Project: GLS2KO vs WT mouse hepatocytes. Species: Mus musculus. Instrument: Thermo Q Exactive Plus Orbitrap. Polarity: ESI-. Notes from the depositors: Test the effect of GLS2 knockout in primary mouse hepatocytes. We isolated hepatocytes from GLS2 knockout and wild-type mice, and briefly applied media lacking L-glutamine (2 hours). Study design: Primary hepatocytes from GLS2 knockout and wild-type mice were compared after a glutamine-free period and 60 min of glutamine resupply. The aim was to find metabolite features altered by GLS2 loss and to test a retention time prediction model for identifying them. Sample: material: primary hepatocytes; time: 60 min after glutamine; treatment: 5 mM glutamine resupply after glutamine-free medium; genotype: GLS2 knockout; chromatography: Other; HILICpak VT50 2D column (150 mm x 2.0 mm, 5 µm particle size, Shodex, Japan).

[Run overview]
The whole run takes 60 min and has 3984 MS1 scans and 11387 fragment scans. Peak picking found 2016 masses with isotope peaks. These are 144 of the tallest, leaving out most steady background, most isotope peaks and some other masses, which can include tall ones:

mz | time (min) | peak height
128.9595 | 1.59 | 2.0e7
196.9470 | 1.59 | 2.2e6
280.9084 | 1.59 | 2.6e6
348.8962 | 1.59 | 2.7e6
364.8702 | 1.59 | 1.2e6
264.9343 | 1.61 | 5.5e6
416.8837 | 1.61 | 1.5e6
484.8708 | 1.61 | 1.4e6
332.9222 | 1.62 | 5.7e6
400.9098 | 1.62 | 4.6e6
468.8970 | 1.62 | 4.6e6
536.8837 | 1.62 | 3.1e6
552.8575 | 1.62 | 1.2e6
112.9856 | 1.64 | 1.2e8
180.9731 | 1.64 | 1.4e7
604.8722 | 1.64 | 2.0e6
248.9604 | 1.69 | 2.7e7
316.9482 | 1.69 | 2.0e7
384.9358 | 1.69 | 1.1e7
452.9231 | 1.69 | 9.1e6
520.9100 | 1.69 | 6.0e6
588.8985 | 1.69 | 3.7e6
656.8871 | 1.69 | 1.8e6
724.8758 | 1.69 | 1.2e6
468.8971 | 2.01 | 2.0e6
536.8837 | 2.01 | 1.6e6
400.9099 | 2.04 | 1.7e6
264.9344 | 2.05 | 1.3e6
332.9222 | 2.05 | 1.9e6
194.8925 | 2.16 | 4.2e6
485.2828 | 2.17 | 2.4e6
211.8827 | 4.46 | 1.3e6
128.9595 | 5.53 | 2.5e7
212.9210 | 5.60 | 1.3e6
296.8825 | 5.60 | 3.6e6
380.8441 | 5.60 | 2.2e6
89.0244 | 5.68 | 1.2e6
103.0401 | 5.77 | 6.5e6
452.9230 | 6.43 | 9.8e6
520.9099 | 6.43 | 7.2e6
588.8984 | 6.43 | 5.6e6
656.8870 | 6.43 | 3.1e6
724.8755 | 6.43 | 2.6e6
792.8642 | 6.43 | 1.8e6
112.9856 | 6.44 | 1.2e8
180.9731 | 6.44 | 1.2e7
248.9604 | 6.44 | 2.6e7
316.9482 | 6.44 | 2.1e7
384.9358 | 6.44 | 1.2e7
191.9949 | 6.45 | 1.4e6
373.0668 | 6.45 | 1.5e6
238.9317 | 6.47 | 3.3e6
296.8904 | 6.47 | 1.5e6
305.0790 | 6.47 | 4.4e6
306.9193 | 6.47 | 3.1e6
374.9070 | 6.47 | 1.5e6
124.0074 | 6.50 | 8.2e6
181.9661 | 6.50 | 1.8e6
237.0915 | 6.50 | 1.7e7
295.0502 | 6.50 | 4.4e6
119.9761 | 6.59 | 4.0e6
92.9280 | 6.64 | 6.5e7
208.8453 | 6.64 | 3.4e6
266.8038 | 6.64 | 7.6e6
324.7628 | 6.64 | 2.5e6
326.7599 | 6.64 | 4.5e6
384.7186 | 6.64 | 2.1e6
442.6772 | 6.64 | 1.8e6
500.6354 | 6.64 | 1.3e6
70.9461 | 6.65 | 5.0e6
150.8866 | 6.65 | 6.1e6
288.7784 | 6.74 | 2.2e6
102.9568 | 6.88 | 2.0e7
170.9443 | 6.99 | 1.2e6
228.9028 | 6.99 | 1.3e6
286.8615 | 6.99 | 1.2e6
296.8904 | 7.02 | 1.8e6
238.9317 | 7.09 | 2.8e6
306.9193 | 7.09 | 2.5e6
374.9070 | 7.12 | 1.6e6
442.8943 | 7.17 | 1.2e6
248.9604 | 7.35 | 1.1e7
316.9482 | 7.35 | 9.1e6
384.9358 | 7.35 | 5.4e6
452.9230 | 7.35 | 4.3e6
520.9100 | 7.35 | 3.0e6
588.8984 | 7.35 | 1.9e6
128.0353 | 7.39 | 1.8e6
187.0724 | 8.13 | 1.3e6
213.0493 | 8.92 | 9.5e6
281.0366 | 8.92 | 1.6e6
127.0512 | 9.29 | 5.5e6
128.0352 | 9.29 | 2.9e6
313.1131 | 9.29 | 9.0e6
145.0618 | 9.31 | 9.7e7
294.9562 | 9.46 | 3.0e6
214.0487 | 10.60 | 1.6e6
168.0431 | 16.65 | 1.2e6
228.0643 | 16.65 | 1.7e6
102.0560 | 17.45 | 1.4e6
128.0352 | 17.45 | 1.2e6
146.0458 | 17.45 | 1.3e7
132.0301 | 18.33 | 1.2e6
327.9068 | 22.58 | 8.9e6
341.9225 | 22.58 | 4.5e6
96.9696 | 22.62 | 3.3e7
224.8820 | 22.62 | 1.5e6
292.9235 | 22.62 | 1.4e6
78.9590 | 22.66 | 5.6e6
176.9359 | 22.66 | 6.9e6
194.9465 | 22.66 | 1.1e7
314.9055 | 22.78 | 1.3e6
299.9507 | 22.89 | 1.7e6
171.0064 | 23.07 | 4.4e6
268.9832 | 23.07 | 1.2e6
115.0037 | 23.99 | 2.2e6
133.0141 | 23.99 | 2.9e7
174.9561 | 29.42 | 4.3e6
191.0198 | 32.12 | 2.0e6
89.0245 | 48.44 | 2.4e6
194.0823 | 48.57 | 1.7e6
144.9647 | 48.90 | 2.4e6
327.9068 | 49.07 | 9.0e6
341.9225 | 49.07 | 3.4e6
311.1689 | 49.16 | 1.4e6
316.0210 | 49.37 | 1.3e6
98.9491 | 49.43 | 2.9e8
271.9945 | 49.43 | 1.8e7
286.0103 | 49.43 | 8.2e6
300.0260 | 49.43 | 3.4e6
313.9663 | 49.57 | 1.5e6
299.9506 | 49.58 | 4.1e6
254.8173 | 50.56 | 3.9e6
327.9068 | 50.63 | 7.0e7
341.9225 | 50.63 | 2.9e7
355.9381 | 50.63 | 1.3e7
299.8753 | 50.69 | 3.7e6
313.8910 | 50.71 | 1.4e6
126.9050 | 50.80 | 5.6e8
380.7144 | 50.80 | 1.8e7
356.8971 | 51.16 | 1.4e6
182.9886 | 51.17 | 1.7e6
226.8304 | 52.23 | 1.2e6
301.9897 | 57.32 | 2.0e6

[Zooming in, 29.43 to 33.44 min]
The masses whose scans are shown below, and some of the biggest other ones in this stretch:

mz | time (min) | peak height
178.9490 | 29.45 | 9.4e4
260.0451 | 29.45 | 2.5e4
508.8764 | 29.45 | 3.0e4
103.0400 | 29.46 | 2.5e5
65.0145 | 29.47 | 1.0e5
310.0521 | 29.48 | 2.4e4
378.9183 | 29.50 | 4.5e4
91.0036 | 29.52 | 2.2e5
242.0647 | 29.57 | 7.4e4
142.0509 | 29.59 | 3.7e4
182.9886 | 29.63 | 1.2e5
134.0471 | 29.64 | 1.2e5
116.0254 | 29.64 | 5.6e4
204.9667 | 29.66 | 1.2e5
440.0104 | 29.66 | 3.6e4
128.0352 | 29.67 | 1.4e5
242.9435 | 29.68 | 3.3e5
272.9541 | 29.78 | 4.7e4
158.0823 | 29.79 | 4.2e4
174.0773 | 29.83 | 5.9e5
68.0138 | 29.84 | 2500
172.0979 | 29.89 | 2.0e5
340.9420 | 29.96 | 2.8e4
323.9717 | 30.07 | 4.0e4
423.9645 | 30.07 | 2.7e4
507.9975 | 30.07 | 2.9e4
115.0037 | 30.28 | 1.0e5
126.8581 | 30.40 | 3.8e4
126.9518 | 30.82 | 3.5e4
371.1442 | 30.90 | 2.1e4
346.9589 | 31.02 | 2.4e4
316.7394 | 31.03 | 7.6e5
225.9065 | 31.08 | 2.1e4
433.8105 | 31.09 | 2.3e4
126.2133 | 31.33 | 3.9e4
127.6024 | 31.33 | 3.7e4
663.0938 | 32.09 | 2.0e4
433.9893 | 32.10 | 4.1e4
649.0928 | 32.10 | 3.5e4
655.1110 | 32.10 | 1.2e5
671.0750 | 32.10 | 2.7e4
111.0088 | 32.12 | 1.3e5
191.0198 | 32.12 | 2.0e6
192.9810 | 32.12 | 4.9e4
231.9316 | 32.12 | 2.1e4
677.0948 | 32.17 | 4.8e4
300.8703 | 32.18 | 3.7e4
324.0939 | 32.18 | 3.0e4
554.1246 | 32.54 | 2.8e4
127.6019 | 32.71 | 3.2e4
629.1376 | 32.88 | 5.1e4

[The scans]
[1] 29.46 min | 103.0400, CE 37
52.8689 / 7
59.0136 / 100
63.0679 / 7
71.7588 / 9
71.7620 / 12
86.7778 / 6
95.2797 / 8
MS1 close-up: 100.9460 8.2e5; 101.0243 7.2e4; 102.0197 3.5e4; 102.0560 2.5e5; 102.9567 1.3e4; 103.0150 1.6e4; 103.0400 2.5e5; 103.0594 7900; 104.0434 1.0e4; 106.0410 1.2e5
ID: The ion is C4H7O3-. This scan alone may not settle the call.
Assigned peaks:
- 59.0136 C2H3O2-

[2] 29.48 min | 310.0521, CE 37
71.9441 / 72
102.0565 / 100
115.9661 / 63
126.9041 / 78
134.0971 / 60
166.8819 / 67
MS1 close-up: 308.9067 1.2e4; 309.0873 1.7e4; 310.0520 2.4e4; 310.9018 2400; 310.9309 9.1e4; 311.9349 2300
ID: Likely inorganic or metal-containing ion.

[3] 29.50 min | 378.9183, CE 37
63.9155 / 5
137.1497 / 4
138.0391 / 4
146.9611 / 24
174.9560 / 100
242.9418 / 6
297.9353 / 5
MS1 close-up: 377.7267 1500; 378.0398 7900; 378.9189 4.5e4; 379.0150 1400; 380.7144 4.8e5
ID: Likely inorganic or metal-containing ion.

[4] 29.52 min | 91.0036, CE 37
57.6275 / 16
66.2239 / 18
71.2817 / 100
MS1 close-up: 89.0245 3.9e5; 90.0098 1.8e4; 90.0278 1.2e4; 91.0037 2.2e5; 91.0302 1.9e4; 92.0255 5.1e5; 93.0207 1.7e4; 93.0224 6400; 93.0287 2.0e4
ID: Ion formula probably C2H3O4-. Another ion of the same compound would help confirm this. Some main peaks are unassigned, so the spectrum may be mixed.

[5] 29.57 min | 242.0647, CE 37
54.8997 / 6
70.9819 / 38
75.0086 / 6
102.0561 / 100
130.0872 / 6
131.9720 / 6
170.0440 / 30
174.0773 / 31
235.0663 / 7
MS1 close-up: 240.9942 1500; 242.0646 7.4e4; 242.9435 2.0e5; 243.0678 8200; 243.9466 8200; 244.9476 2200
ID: Ion C8H13NNaO6-, likely [M-H+HCOONa]- of C7H13NO4; structure open. Class: Carboxylic acids and derivatives. Another ion of the same compound would help confirm this.
Assigned peaks:
- 75.0086 C2H3O3-
- 102.0561 C4H8NO2-
- 130.0872 C6H12NO2-
- 170.0440 C5H9NNaO4-
- 174.0773 C7H12NO4-

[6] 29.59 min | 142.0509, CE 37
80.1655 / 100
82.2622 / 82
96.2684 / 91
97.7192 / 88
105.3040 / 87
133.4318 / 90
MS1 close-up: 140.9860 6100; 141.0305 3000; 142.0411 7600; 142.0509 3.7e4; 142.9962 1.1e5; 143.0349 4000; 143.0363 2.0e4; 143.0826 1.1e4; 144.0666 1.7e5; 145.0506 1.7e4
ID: Ion formula probably C6H8NO3-. This scan alone may not settle the call. Some main peaks are unassigned, so the spectrum may be mixed.

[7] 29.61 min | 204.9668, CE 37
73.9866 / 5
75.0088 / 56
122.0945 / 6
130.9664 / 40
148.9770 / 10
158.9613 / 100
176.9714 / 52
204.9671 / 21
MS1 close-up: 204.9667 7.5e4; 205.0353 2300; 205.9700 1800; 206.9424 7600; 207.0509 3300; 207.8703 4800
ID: Likely inorganic or metal-containing ion.

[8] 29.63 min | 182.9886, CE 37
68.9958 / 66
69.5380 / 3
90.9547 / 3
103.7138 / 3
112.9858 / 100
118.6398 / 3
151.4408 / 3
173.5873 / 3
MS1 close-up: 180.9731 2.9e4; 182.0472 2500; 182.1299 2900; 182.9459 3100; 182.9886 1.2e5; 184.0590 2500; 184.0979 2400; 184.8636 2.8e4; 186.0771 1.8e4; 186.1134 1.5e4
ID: The ion is C3HF6O2-.
Assigned peaks:
- 68.9958 CF3-
- 112.9858 C2F3O2-

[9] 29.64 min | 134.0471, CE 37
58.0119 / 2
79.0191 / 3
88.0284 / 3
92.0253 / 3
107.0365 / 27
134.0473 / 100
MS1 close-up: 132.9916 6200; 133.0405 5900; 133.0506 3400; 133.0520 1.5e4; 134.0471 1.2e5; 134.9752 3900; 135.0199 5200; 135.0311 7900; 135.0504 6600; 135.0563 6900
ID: Tentatively Adenine, Nc1nc[nH]c2ncnc1-2 (C5H5N5, [M-H]-).
Possible structures for C5H5N5 [M-H]- (probability):
- Adenine, Nc1nc[nH]c2ncnc1-2 0.67
- 1H-Pyrazolo[3,4-d]pyrimidin-4-amine, Nc1ncnc2[nH]ncc12 0.03
- something else 0.30
Assigned peaks:
- 92.0253 C4H2N3-
- 107.0365 C4H3N4-
- 134.0473 C5H4N5- precursor

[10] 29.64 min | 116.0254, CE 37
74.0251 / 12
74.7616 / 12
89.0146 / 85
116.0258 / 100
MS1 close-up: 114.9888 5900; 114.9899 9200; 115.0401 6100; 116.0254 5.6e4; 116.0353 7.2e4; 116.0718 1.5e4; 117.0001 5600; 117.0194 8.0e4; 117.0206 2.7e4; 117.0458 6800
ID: Ion C6H2N3-, likely [M-H]- of C6H3N3; structure open. The spectrum may be mixed.
Possible structures for C6H3N3 [M-H]- (probability):
- prop-1-ene-1,1,3-tricarbonitrile, N#CCC=C(C#N)C#N 0.11
- 1H-pyrrole-3,4-dicarbonitrile, N#Cc1c[nH]cc1C#N 0.04
- 1H-pyrrole-2,3-dicarbonitrile, N#Cc1cc[nH]c1C#N 0.03
- something else 0.82

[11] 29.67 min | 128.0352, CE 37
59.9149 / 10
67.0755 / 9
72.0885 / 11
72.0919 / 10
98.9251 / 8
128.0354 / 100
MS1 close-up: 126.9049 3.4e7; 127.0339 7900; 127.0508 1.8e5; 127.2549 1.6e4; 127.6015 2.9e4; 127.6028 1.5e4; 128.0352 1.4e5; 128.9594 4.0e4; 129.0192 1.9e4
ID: Ion formula probably C5H6NO3-.

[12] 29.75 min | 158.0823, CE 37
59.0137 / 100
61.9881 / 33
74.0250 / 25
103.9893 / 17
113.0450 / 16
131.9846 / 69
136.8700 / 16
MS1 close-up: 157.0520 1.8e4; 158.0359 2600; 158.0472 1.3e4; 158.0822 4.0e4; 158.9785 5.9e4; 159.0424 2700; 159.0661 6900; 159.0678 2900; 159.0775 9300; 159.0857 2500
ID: The ion is C7H12NO3-.
Assigned peaks:
- 59.0137 C2H3O2-
- 74.0250 C2H4NO2-

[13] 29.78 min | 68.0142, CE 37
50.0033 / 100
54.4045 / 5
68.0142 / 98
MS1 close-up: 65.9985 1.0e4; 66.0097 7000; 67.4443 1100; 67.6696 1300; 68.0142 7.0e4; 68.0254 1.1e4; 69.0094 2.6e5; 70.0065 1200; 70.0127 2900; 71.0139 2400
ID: The ion is C3H2NO-. Another ion of the same compound would help confirm this.
Assigned peaks:
- 50.0033 C3N-
- 68.0142 C3H2NO- precursor

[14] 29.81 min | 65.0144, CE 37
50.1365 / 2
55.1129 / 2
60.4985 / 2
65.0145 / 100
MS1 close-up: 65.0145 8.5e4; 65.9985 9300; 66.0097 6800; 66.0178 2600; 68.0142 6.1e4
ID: The ion is C3HN2-. Possibly formed in the source.

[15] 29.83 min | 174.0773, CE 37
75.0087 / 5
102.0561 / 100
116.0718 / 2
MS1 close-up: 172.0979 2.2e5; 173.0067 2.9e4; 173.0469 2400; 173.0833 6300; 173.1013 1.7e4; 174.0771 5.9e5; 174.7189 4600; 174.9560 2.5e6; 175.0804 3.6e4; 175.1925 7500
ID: Ion C7H12NO4-, likely [M-H]- of C7H13NO4; structure open.
Assigned peaks:
- 75.0087 C2H3O3-
- 102.0561 C4H8NO2-

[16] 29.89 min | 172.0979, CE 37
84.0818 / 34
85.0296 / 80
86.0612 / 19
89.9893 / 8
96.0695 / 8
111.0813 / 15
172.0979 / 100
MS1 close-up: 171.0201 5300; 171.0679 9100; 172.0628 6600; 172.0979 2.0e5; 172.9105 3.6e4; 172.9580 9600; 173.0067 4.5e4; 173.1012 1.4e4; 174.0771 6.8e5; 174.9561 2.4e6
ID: The ion is C8H14NO3-.
Assigned peaks:
- 84.0818 C5H10N-
- 85.0296 C4H5O2-
- 86.0612 C4H8NO-
- 111.0813 C7H11O-
- 172.0979 C8H14NO3- precursor

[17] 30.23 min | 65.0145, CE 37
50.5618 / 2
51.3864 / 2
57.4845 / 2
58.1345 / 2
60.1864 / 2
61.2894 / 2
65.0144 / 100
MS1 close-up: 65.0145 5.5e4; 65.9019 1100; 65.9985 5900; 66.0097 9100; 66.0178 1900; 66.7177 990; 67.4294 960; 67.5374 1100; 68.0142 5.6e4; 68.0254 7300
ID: The ion is C3HN2-. Possibly formed in the source.

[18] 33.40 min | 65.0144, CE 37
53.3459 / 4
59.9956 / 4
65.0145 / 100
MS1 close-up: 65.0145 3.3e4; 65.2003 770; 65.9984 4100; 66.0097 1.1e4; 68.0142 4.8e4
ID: Ion formula probably C3HN2-. Possibly formed in the source.

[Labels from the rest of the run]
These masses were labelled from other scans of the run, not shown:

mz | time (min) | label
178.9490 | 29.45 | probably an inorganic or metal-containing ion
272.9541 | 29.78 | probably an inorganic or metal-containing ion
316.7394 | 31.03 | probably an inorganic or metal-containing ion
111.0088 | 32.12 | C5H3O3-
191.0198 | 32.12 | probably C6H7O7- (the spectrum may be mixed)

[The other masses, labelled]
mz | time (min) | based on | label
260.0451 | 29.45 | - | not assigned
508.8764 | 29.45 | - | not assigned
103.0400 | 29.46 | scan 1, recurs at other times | probably C4H7O3- (perhaps background, or a peak's tail)
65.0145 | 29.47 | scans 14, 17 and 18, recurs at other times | probably C3HN2- (perhaps background, or a peak's tail)
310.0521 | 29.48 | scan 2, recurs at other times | probably an inorganic or metal-containing ion (perhaps background, or a peak's tail)
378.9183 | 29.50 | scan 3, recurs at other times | probably an inorganic or metal-containing ion (perhaps background, or a peak's tail)
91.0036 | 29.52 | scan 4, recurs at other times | tentatively C2H3O4- (the spectrum may be mixed) (perhaps background, or a peak's tail)
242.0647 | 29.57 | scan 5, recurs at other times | probably C7H13NO4 [M-H+HCOONa]- (perhaps background, or a peak's tail)
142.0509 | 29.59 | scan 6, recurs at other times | tentatively C6H8NO3- (the spectrum may be mixed) (perhaps background, or a peak's tail)
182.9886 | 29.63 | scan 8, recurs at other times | C3HF6O2- (perhaps background, or a peak's tail)
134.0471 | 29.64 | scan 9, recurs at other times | tentatively Adenine, C5H5N5 [M-H]- (perhaps background, or a peak's tail)
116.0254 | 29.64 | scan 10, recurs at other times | probably C6H3N3 [M-H]- (the spectrum may be mixed) (perhaps background, or a peak's tail)
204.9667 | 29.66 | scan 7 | probably an inorganic or metal-containing ion
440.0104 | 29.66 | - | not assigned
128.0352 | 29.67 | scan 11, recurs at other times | tentatively C5H6NO3- (perhaps background, or a peak's tail)
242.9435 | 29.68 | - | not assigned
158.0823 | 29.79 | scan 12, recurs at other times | C7H12NO3- (perhaps background, or a peak's tail)
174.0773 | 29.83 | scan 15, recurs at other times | probably C7H13NO4 [M-H]- (perhaps background, or a peak's tail)
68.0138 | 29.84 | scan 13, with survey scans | probably an isotope peak of 66.0179, and not the ion that its scan alone suggests
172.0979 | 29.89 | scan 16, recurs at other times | C8H14NO3- (perhaps background, or a peak's tail)
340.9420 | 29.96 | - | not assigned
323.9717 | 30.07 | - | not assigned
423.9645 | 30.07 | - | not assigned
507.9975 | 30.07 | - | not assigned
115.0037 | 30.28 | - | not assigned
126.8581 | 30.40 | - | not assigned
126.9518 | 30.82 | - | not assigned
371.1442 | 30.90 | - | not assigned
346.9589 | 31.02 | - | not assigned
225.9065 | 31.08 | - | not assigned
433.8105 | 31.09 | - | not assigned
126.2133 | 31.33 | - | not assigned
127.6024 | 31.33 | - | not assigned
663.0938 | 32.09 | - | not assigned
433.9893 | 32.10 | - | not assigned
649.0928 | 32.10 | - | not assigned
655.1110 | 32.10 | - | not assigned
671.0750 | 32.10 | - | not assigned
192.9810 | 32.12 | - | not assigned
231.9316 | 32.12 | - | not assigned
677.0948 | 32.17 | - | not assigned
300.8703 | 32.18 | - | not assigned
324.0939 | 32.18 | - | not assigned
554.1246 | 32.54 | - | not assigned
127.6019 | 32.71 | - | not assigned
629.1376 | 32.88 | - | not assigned